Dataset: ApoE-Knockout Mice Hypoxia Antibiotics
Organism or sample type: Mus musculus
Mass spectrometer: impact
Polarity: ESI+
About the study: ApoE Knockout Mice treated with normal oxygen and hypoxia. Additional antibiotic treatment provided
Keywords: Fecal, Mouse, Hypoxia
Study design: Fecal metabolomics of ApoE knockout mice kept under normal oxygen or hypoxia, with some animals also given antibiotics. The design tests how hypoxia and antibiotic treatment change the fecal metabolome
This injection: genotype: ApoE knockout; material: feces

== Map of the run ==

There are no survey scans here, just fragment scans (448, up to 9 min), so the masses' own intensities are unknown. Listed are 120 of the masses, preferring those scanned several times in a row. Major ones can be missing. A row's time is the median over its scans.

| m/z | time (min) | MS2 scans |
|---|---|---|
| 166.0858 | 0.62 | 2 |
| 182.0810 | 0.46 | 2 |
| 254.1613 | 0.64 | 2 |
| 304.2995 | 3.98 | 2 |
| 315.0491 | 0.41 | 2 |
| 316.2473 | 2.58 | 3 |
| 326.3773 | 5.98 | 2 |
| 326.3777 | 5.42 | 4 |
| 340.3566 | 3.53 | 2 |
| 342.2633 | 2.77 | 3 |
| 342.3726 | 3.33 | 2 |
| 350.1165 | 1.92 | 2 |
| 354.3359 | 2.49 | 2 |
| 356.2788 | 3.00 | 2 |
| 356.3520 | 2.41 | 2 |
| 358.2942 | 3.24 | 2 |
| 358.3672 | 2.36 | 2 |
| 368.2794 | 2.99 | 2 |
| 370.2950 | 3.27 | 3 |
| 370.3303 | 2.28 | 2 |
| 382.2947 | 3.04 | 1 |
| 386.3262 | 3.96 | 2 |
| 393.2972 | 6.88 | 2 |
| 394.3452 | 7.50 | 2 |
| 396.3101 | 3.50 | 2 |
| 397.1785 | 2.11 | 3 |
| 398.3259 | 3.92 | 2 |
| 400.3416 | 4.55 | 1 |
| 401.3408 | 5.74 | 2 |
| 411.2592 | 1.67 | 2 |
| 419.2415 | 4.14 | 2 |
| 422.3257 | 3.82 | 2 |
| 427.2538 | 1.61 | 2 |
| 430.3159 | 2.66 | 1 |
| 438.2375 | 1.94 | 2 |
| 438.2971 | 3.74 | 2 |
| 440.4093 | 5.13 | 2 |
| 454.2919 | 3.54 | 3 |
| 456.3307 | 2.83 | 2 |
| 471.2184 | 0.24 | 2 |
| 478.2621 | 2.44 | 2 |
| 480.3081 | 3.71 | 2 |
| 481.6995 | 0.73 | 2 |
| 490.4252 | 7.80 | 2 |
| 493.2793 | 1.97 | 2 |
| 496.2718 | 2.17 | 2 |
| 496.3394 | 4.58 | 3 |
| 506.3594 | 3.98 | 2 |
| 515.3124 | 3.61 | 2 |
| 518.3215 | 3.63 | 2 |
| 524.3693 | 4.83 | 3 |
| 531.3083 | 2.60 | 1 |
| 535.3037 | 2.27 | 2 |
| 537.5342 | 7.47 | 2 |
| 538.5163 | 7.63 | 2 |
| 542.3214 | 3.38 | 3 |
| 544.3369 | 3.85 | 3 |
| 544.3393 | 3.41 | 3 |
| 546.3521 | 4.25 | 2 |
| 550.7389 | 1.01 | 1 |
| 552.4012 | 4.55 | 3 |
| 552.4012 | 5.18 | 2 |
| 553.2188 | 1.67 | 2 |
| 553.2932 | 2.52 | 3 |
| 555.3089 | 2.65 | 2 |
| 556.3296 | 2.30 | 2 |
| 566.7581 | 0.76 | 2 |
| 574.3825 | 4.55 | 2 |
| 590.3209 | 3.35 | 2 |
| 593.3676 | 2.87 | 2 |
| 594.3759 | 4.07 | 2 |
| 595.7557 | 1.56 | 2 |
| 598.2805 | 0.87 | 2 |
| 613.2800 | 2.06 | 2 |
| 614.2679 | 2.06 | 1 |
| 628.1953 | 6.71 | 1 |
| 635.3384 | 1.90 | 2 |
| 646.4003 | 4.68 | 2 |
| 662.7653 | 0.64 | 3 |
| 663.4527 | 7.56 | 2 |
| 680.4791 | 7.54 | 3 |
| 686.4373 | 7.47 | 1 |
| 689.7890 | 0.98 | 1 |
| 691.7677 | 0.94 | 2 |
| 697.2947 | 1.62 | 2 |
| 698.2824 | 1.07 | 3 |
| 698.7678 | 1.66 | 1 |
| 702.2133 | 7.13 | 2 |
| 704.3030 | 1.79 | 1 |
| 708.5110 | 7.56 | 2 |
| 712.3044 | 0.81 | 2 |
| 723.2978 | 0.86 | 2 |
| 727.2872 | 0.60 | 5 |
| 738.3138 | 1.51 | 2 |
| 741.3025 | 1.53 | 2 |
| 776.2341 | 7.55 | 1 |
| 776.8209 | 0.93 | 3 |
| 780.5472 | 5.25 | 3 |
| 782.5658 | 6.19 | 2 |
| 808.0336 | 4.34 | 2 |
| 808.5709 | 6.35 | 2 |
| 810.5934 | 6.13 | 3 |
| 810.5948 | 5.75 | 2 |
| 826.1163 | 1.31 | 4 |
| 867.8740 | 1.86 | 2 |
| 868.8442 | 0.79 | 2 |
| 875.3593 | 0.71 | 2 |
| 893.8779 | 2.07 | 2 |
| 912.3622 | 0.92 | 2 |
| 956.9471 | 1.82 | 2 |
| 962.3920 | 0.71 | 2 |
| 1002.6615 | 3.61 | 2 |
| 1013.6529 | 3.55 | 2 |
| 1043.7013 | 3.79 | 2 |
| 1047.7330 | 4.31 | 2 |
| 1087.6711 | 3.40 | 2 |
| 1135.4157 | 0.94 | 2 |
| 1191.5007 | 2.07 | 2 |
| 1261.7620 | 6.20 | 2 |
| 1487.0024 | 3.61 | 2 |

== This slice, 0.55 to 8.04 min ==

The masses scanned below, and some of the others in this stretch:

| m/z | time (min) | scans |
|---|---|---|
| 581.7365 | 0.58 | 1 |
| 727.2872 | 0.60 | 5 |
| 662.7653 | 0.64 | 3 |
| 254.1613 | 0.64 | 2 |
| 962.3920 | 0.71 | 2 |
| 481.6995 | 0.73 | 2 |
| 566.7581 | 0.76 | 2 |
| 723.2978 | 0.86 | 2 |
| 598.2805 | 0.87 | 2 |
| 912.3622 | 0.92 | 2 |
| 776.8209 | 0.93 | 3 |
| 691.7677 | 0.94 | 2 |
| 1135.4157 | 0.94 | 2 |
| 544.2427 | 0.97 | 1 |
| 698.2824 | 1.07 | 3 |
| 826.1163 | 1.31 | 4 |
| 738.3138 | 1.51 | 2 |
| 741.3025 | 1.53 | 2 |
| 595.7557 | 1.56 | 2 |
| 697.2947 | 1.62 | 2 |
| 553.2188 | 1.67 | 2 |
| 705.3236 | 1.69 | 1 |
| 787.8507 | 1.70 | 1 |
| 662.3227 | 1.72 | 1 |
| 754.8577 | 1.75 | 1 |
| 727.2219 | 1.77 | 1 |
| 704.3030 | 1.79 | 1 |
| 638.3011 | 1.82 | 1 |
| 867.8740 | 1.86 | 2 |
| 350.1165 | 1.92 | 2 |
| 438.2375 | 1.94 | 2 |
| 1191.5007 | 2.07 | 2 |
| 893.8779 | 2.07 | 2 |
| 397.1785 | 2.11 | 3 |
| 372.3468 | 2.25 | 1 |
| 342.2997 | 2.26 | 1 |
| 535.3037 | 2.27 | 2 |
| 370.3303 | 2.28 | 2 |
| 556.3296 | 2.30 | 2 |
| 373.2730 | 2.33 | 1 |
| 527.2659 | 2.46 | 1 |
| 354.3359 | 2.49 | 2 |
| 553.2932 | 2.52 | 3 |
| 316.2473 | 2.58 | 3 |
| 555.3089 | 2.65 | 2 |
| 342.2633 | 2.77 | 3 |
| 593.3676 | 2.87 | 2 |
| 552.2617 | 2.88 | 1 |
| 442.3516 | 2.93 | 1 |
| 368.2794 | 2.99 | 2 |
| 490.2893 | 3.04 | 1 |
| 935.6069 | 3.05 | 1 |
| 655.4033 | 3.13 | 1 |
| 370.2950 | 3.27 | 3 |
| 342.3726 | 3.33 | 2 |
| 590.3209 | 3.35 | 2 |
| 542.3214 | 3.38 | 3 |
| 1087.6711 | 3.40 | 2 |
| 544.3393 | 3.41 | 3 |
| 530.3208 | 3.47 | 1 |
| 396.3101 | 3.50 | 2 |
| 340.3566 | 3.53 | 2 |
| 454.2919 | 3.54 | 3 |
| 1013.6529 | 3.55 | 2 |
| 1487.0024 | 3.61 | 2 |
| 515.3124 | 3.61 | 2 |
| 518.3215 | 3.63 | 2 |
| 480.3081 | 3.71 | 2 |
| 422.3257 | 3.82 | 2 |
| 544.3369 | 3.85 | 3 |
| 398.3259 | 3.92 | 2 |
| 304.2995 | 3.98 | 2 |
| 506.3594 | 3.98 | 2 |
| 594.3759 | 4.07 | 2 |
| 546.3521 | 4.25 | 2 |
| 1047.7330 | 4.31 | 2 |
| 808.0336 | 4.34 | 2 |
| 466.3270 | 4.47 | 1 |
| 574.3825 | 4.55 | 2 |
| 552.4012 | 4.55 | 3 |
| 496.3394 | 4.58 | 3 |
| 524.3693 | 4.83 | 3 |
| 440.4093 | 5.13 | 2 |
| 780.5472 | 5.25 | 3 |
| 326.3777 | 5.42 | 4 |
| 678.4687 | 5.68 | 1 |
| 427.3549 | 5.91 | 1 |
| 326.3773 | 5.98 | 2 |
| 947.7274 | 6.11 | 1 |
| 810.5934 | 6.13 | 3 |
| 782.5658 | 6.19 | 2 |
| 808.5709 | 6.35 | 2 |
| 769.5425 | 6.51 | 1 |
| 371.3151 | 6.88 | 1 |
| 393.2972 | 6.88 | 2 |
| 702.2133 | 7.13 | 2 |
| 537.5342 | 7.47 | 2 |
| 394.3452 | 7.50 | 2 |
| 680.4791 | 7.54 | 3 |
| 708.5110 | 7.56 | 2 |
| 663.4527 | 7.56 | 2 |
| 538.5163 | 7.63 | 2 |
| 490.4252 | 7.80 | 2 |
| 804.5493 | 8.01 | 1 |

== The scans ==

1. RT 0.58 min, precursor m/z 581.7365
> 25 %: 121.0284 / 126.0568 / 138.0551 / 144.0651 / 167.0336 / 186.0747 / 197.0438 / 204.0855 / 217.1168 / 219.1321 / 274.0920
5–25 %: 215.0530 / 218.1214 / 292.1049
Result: By mass alone: 144.0651 C6H10NO3+, 138.0551 C7H8NO2+. No formula scored well. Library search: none.

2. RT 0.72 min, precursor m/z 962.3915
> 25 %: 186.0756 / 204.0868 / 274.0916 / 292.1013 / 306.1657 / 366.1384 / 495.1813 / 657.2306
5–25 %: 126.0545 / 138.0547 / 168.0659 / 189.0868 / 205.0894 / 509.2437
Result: By mass alone: 168.0659 C8H10NO3+. No formula scored well. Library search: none.

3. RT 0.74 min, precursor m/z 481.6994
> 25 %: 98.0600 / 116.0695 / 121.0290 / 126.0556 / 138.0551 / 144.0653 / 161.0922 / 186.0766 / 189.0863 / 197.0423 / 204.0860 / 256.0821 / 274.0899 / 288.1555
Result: By mass alone: 144.0653 C6H10NO3+, 138.0551 C7H8NO2+, 126.0556 C6H8NO2+, 116.0695 C5H10NO2+. No formula scored well. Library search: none.

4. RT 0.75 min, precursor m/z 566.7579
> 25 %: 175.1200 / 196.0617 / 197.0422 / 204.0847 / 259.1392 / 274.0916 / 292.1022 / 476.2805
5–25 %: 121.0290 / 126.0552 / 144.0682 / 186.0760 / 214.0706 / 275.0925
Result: By mass alone: 126.0552 C6H8NO2+. No formula scored well. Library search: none.

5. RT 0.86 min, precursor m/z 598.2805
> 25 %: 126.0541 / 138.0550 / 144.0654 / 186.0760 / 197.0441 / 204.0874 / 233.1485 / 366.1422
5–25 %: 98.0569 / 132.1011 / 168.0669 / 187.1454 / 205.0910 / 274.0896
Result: C24H44N3O14+; most likely C24H43N3O14 as [M+H]+. No structure assigned. Likely class: Organooxygen compounds. This scan alone may not settle the call.
Structure candidates for C24H43N3O14 [M+H]+, most likely first:
- CCC(C)C(NC(=O)C(N)C(C)OC1OC(CO)C(O)C(OC2OC(CO)C(O)C(O)C2O)C1NC(C)=O)C(=O)O (in silico) 7%
- CC(=O)NC1C(OC(C)C(N)C(=O)NC(CC(C)C)C(=O)O)OC(CO)C(O)C1OC1OC(CO)C(O)C(O)C1O (in silico) 3%
- something else 90%
Peaks:
- 126.0541 C6H8NO2+
- 132.1011 C6H14NO2+
- 138.0550 C7H8NO2+
- 144.0654 C6H10NO3+
- 168.0669 C11H8N2+•
- 186.0760 C8H12NO4+
- 197.0441 C9H9O5+
- 204.0874 C8H14NO5+
- 233.1485 C10H21N2O4+

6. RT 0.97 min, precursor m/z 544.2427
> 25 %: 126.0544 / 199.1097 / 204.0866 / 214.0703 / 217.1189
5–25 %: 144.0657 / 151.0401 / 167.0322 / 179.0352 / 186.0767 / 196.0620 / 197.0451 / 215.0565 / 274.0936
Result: By mass alone: 144.0657 C6H10NO3+. No formula scored well. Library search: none.

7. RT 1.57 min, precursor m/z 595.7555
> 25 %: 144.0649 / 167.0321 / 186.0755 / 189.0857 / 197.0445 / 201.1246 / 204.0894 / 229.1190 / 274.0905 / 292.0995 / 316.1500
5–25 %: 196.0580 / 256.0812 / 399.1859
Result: By mass alone: 144.0649 C6H10NO3+. No formula scored well. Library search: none.

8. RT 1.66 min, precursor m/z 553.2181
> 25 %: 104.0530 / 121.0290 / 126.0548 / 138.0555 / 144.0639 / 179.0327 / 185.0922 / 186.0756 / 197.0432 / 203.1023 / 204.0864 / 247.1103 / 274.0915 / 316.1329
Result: By mass alone: 138.0555 C7H8NO2+. No formula scored well. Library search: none.

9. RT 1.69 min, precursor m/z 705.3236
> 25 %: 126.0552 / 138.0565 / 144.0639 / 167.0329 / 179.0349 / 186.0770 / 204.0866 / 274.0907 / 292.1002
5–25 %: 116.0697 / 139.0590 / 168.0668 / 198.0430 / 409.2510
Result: By mass alone: 126.0552 C6H8NO2+, 116.0697 C5H10NO2+. No formula scored well. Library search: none.

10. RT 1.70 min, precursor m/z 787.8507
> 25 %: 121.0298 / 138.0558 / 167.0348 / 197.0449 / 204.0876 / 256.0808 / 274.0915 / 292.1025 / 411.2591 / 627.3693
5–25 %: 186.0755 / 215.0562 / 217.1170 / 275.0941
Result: By mass alone: 138.0558 C7H8NO2+. No formula scored well. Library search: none.

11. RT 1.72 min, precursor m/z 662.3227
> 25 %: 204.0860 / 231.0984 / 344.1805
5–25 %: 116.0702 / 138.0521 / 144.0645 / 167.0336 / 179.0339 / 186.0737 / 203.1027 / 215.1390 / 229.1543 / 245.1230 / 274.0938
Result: By mass alone: 116.0702 C5H10NO2+. No formula scored well. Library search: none.

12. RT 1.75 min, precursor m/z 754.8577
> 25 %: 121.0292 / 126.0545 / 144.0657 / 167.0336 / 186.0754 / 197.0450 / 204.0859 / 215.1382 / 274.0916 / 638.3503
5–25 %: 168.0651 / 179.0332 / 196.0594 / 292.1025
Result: By mass alone: 144.0657 C6H10NO3+. No formula scored well. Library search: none.

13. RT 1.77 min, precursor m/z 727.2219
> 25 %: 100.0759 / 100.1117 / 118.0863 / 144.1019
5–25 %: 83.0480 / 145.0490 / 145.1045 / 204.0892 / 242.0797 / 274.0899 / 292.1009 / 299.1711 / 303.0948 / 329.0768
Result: By mass alone: 118.0863 C5H12NO2+, 100.1117 C6H14N+, 100.0759 C5H10NO+. No formula scored well. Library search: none.

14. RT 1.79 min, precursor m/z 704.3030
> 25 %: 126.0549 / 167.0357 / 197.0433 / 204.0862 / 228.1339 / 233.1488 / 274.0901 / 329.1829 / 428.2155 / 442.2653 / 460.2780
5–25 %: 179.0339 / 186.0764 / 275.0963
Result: No formula scored well. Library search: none.

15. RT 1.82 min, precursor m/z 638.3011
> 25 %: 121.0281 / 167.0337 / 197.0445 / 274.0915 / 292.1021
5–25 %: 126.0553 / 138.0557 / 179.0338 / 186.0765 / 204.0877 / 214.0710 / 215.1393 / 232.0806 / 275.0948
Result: By mass alone: 138.0557 C7H8NO2+, 126.0553 C6H8NO2+. No formula scored well. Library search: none.

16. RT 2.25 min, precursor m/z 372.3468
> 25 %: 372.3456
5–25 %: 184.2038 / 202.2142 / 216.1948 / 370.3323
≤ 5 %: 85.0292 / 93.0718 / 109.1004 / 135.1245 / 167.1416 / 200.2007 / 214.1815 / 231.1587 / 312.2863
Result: Tentative composition C22H46NO3+.

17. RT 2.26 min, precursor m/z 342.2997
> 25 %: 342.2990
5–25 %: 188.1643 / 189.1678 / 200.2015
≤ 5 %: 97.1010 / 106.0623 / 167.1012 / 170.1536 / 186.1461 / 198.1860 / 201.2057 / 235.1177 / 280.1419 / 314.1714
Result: Tentative composition C20H40NO3+.
Peaks:
- 97.1010 C7H13+
- 170.1536 C10H20NO+
- 188.1643 C10H22NO2+
- 198.1860 C12H24NO+
- 200.2015 C12H26NO+
- 342.2990 precursor

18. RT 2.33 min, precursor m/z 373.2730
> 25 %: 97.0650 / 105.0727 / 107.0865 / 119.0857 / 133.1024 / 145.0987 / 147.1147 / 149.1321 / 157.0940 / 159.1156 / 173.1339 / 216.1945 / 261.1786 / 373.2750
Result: Ion formula C24H37O3+; adduct and structure open.

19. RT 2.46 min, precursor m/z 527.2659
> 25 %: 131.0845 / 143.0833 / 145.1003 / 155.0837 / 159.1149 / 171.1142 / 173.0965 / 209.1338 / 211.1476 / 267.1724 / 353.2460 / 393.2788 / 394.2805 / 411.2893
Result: C27H43O8S+; most likely C27H42O8S as [M+H]+. No structure assigned. Likely class: Steroids and steroid derivatives.
Peaks:
- 131.0845 C10H11+
- 145.1003 C11H13+
- 173.0965 C12H13O+
- 211.1476 C16H19+
- 267.1724 C19H23O+
- 353.2460 C24H33O2+
- 393.2788 C24H41O2S+
- 411.2893 C24H43O3S+

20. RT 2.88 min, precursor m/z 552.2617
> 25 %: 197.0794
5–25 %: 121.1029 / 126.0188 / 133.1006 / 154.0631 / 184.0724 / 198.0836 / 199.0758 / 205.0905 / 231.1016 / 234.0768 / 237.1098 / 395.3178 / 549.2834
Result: By mass alone: 133.1006 C10H13+, 126.0188 C5H4NO3+. No formula scored well. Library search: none.

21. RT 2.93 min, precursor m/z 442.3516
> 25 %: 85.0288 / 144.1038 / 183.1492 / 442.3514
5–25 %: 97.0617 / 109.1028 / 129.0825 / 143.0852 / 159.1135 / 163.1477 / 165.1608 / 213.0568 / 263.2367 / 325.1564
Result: Tentative composition C25H48NO5+. This scan alone may not settle the call.

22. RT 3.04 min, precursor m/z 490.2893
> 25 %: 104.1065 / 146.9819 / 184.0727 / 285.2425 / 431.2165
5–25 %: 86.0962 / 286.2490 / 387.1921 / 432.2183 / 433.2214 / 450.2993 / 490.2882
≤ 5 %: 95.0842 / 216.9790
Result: Tentative: LPC 14:0 (C22H46NO7P, [M+Na]+). Branching and the place of the chain on the backbone are not determined. Compound class: lysophosphatidylcholine.
Peaks:
- 86.0962 C5H12N+
- 104.1065 C5H14NO+
- 146.9819 C2H5NaO4P+
- 285.2425 C17H33O3+
- 431.2165 C19H37NaO7P+ (C3H9N lost)
- 490.2882 precursor

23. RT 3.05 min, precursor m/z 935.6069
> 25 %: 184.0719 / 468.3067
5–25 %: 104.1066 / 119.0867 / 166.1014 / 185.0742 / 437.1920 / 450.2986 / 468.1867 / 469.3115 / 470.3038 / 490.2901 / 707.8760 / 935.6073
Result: Appears at about the same time as scan 22, and together they fit one molecule, C22H46NO7P, as [M+Na]+ there and [2M+H]+ here. Tentatively the lipid LPC 14:0 or its isomer PC O-14:0 (C22H46NO7P, [2M+H]+). Another ion of the same compound would help confirm this.
Peaks:
- 104.1066 C5H14NO+
- 184.0719 C5H15NO4P+
- 490.2901 C24H45NO7P+
- 935.6073 precursor

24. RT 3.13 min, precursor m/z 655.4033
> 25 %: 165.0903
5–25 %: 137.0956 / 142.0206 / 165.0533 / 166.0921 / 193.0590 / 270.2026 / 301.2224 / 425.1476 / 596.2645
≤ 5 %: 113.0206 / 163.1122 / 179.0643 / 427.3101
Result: Tentative composition C35H59O11+. This scan alone may not settle the call.
Peaks:
- 137.0956 C9H13O+
- 163.1122 C11H15O+
- 165.0533 C9H9O3+
- 165.0903 C10H13O2+

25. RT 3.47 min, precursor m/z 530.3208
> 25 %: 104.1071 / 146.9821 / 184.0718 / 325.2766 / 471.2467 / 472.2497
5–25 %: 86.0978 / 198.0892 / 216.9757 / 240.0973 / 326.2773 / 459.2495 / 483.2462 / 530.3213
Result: C25H50NNaO7P+; most likely C25H50NO7P as [M+Na]+. No structure assigned. Likely class: Glycerophospholipids.
Peaks:
- 104.1071 C5H14NO+
- 146.9821 C2H5NaO4P+
- 325.2766 C23H35N+•
- 459.2495 C21H41NaO7P+ (C4H9N lost)
- 471.2467 C22H41NaO7P+ (C3H9N lost)
- 530.3213 precursor

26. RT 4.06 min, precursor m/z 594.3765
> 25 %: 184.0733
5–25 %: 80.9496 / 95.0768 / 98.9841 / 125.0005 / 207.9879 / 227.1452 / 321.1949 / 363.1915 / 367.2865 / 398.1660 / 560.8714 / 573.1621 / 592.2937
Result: Tentatively the lipid PC 21:1;O (C29H56NO9P, [M+H]+).
Peaks:
- 98.9841 H4O4P+
- 125.0005 C2H6O4P+
- 184.0733 C5H15NO4P+
- 363.1915 C17H32O6P+

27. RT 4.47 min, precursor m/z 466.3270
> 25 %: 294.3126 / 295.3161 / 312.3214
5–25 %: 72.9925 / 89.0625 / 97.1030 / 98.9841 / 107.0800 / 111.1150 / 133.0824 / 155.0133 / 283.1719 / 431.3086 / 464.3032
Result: Ion formula C23H49NO6P+; adduct and structure open.

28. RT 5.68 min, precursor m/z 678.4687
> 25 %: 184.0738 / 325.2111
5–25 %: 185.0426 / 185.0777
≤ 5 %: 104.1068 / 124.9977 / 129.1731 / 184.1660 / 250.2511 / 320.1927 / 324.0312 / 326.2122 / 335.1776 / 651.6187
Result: C35H69NO9P+; most likely C35H68NO9P as [M+H]+. No structure assigned. Likely class: Glycerophospholipids.
Peaks:
- 104.1068 C5H14NO+
- 184.0738 C5H15NO4P+
- 325.2111 C15H34O5P+

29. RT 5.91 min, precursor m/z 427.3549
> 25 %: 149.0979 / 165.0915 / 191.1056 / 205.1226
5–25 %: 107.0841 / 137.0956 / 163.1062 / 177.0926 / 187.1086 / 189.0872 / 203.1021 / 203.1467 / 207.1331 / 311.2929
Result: Ion formula C29H47O2+; adduct and structure open. This scan alone may not settle the call.
Structure candidates for C29H46O2 [M+H]+, most likely first:
- Cc1c(C)c2c(c(C)c1O)CCC(C)(CCCC(C)CC=CC(C)C=CCC(C)C)O2 9%
- CC(C)=CCCC(C)=CCCC(C)CCCC1(C)CCc2c(C)c(O)c(C)c(C)c2O1 7%
- something else 84%
Peaks:
- 137.0956 C9H13O+
- 165.0915 C10H13O2+
- 191.1056 C12H15O2+
- 205.1226 C13H17O2+
- 311.2929 C20H39O2+

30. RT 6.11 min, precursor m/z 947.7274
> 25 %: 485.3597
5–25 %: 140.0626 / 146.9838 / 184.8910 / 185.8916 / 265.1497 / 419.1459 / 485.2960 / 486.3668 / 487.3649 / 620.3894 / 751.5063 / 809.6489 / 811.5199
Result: Tentative composition C58H100NaO8+. Another ion of the same compound would help confirm this.
Peaks:
- 751.5063 C44H72NaO8+

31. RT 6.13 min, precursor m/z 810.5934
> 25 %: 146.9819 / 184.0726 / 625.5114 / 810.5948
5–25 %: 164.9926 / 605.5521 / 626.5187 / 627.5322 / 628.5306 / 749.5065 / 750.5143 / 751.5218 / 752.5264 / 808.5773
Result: Ion formula C46H85NO8P+; adduct and structure open. Likely class: Glycerophospholipids. This scan alone may not settle the call.
Peaks:
- 184.0726 C5H15NO4P+
- 625.5114 C34H74O7P+
- 627.5322 C41H71O4+
- 628.5306 C40H70NO4+
- 750.5143 C43H75O8P+•
- 751.5218 C43H76O8P+ (C3H9N lost)
- 810.5948 precursor

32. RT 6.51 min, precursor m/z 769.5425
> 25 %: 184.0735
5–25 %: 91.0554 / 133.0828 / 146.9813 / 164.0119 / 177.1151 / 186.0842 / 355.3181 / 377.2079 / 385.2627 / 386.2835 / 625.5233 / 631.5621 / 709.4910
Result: Tentatively the lipid PC 34:5 (C42H74NO8P, [M+NH4]+). This scan alone may not settle the call.
Peaks:
- 184.0735 C5H15NO4P+
- 355.3181 C22H43O3+
- 709.4910 C39H70N2O7P+ (C3H8O lost)

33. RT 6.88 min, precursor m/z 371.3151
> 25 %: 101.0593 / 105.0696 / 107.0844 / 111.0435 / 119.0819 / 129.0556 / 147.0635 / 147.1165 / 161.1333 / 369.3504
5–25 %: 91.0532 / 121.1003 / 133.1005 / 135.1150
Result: Tentative composition C22H43O4+.
Peaks:
- 91.0532 C7H7+
- 101.0593 C5H9O2+
- 105.0696 C8H9+
- 107.0844 C8H11+
- 111.0435 C6H7O2+
- 121.1003 C9H13+
- 133.1005 C10H13+
- 147.1165 C11H15+
- 161.1333 C12H17+

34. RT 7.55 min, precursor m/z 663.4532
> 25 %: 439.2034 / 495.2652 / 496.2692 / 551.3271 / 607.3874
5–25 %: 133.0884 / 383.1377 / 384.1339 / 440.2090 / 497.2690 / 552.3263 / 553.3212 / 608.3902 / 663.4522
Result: [M+H]+ of C42H63O4P; best candidate, uncertain: Tris(2,4-di-tert-butylphenyl)phosphate, CC(C)(C)c1ccc(OP(=O)(Oc2ccc(C(C)(C)C)cc2C(C)(C)C)Oc2ccc(C(C)(C)C)cc2C(C)(C)C)c(C(C)(C)C)c1. Likely class: Organic phosphoric acids and derivatives.
Structure candidates for C42H63O4P [M+H]+, most likely first:
- Tris(2,4-di-tert-butylphenyl)phosphate, CC(C)(C)c1ccc(OP(=O)(Oc2ccc(C(C)(C)C)cc2C(C)(C)C)Oc2ccc(C(C)(C)C)cc2C(C)(C)C)c(C(C)(C)C)c1 51%
- something else 49%
Peaks:
- 383.1377 C22H24O4P+
- 439.2034 C26H32O4P+
- 495.2652 C30H40O4P+
- 551.3271 C34H48O4P+
- 607.3874 C38H56O4P+ (C4H8 lost)
- 663.4522 precursor

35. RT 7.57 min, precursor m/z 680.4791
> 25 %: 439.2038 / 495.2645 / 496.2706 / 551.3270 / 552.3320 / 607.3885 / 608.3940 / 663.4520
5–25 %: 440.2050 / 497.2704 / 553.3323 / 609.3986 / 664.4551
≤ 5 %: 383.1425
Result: Comes out with scan 34, and together they fit one molecule, C42H63O4P, as [M+H]+ there and [M+NH4]+ here. [M+NH4]+ of C42H63O4P, probably Tris(2,4-di-tert-butylphenyl)phosphate, CC(C)(C)c1ccc(OP(=O)(Oc2ccc(C(C)(C)C)cc2C(C)(C)C)Oc2ccc(C(C)(C)C)cc2C(C)(C)C)c(C(C)(C)C)c1. Likely class: Organic phosphoric acids and derivatives.
Structure candidates for C42H63O4P [M+NH4]+, most likely first:
- Tris(2,4-di-tert-butylphenyl)phosphate, CC(C)(C)c1ccc(OP(=O)(Oc2ccc(C(C)(C)C)cc2C(C)(C)C)Oc2ccc(C(C)(C)C)cc2C(C)(C)C)c(C(C)(C)C)c1 80%
- something else 20%
Peaks:
- 383.1425 C22H24O4P+
- 439.2038 C26H32O4P+
- 495.2645 C30H40O4P+
- 551.3270 C34H48O4P+
- 607.3885 C38H56O4P+ (C4H11N lost)
- 663.4520 C42H64O4P+ (NH3 lost)

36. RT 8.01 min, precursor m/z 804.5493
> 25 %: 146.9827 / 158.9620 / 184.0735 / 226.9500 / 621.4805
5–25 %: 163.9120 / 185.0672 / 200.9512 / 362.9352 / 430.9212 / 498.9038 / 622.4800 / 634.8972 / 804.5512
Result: Likely the lipid PC 38:7 (C46H78NO8P, [M+H]+). Some main peaks are unassigned, so the spectrum may be mixed.

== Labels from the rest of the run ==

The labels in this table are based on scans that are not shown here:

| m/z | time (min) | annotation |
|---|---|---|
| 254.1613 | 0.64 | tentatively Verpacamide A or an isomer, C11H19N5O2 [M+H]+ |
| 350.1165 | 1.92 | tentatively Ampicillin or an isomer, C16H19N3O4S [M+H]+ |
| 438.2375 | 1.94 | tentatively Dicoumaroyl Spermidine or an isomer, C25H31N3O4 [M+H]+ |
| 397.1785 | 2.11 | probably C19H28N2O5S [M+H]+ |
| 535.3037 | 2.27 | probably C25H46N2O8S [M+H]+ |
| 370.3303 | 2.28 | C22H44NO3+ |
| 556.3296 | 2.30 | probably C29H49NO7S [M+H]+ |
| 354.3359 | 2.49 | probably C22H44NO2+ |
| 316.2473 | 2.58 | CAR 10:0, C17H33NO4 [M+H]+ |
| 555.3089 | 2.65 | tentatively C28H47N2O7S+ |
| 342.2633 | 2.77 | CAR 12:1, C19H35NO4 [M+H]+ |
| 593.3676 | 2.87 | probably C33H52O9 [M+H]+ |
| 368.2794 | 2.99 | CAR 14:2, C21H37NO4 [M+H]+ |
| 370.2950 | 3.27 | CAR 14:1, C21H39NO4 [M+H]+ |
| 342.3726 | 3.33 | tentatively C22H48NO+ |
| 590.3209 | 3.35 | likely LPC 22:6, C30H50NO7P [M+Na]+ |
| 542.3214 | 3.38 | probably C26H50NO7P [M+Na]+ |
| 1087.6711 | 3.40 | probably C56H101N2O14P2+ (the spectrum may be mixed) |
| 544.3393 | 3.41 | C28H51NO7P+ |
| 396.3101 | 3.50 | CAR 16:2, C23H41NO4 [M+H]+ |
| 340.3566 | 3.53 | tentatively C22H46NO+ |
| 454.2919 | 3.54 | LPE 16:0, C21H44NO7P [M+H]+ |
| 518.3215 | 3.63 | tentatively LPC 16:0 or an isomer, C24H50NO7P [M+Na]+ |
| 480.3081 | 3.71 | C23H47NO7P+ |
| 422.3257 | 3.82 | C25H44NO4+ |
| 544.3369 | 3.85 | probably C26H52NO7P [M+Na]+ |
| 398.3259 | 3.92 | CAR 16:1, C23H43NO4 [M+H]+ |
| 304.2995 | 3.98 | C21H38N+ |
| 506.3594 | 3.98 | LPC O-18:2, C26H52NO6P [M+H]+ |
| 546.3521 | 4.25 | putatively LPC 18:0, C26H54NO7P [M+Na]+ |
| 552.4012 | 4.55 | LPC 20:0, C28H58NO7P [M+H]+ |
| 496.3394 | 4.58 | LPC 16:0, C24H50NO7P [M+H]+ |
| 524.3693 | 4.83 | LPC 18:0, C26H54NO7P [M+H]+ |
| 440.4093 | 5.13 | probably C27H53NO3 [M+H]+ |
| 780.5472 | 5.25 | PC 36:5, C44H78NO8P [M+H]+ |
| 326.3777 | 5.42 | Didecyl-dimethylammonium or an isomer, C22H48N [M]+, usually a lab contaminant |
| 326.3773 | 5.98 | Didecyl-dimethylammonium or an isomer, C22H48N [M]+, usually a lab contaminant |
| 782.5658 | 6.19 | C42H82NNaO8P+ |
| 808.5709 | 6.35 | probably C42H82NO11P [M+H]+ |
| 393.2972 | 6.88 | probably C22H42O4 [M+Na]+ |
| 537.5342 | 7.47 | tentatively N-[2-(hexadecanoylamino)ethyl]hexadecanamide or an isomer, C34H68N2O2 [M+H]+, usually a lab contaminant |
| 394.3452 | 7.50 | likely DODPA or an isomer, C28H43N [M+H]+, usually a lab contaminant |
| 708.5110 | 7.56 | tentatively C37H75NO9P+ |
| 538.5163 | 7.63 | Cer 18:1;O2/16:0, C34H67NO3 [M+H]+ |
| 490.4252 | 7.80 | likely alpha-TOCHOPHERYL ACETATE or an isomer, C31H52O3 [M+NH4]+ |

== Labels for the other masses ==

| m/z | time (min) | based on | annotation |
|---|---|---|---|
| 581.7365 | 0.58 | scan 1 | not assigned |
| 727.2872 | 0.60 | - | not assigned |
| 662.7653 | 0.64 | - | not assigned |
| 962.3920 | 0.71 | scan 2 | not assigned |
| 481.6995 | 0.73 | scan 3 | not assigned |
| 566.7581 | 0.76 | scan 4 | not assigned |
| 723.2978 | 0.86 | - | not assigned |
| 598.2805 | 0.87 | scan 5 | probably C24H43N3O14 [M+H]+ |
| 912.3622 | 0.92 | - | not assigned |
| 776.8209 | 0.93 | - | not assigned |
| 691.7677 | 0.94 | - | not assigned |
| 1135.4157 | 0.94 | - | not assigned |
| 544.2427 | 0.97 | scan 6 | not assigned |
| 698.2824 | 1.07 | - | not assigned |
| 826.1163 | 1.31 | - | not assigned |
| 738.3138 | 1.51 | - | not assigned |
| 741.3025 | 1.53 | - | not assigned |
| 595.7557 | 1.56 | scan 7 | not assigned |
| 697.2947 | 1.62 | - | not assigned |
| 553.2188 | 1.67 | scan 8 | not assigned |
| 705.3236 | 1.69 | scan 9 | not assigned |
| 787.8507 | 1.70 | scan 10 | not assigned |
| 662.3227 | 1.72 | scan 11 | not assigned |
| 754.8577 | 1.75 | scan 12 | not assigned |
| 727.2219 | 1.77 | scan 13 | not assigned |
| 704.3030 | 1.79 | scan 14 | not assigned |
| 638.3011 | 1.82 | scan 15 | not assigned |
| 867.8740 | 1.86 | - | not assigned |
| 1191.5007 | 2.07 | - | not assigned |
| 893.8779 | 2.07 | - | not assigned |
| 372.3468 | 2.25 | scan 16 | tentatively C22H46NO3+ |
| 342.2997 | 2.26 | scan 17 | tentatively C20H40NO3+ |
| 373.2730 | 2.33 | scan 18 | probably C24H37O3+ |
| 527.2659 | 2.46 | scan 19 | probably C27H42O8S [M+H]+ |
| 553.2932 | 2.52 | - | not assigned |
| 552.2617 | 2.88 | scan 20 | not assigned |
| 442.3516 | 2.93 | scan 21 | tentatively C25H48NO5+ |
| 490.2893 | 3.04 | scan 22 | tentatively LPC 14:0 or an isomer, C22H46NO7P [M+Na]+ |
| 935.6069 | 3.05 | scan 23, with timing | probably [2M+H]+ of the molecule that gives 490.2893 (tentatively LPC 14:0 or an isomer) |
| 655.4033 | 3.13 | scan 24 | tentatively C35H59O11+ |
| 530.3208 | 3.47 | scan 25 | probably C25H50NO7P [M+Na]+ |
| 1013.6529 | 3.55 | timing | probably [2M+Na]+ of the molecule that gives 518.3215 (tentatively LPC 16:0 or an isomer) |
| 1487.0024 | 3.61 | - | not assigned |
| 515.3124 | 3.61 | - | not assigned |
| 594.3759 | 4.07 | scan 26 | tentatively PC 21:1;O, C29H56NO9P [M+H]+ |
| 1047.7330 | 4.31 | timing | probably [2M+H]+ of the molecule that gives 546.3521 (putatively LPC 18:0) |
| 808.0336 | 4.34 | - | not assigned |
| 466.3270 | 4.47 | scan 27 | probably C23H49NO6P+ |
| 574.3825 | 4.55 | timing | probably [M+Na]+ of the molecule that gives 552.4012 (LPC 20:0) |
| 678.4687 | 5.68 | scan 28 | probably C35H68NO9P [M+H]+ |
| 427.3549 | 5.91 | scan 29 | probably C29H47O2+ |
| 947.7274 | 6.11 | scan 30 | tentatively C58H100NaO8+ |
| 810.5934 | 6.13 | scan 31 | probably C46H85NO8P+ |
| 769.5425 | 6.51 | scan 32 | tentatively PC 34:5, C42H74NO8P [M+NH4]+ |
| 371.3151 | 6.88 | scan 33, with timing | probably [M+H]+ of the molecule that gives 393.2972 (C22H42O4) |
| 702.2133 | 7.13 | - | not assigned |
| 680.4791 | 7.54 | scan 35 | likely Tris(2,4-di-tert-butylphenyl)phosphate, C42H63O4P [M+NH4]+, usually a lab contaminant |
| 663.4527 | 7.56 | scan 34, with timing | probably [M+H]+ of the molecule that gives 680.4791 (likely Tris(2,4-di-tert-butylphenyl)phosphate), usually a lab contaminant |
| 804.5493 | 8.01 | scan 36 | likely PC 38:7, C46H78NO8P [M+H]+ (the spectrum may be mixed) |

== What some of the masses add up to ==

- At 3.04 min, 2 masses probably come from one molecule, tentatively LPC 14:0 or an isomer (C22H46NO7P): 490.2893 [M+Na]+ and 935.6069 [2M+H]+.
- At 3.63 min, 2 masses probably come from one molecule, tentatively LPC 16:0 or an isomer (C24H50NO7P): 518.3215 [M+Na]+ and 1013.6529 [2M+Na]+.
- At 4.25 min, 2 masses probably come from one molecule, putatively LPC 18:0 (C26H54NO7P): 546.3521 [M+Na]+ and 1047.7330 [2M+H]+.
- At 4.55 min, 2 masses probably come from one molecule, LPC 20:0 (C28H58NO7P): 552.4012 [M+H]+ and 574.3825 [M+Na]+.
- At 6.88 min, 2 masses probably come from one molecule, C22H42O4: 393.2972 [M+Na]+ and 371.3151 [M+H]+.
- At 7.54 min, 2 masses probably come from one molecule, likely Tris(2,4-di-tert-butylphenyl)phosphate (C42H63O4P), usually a lab contaminant: 680.4791 [M+NH4]+ and 663.4527 [M+H]+.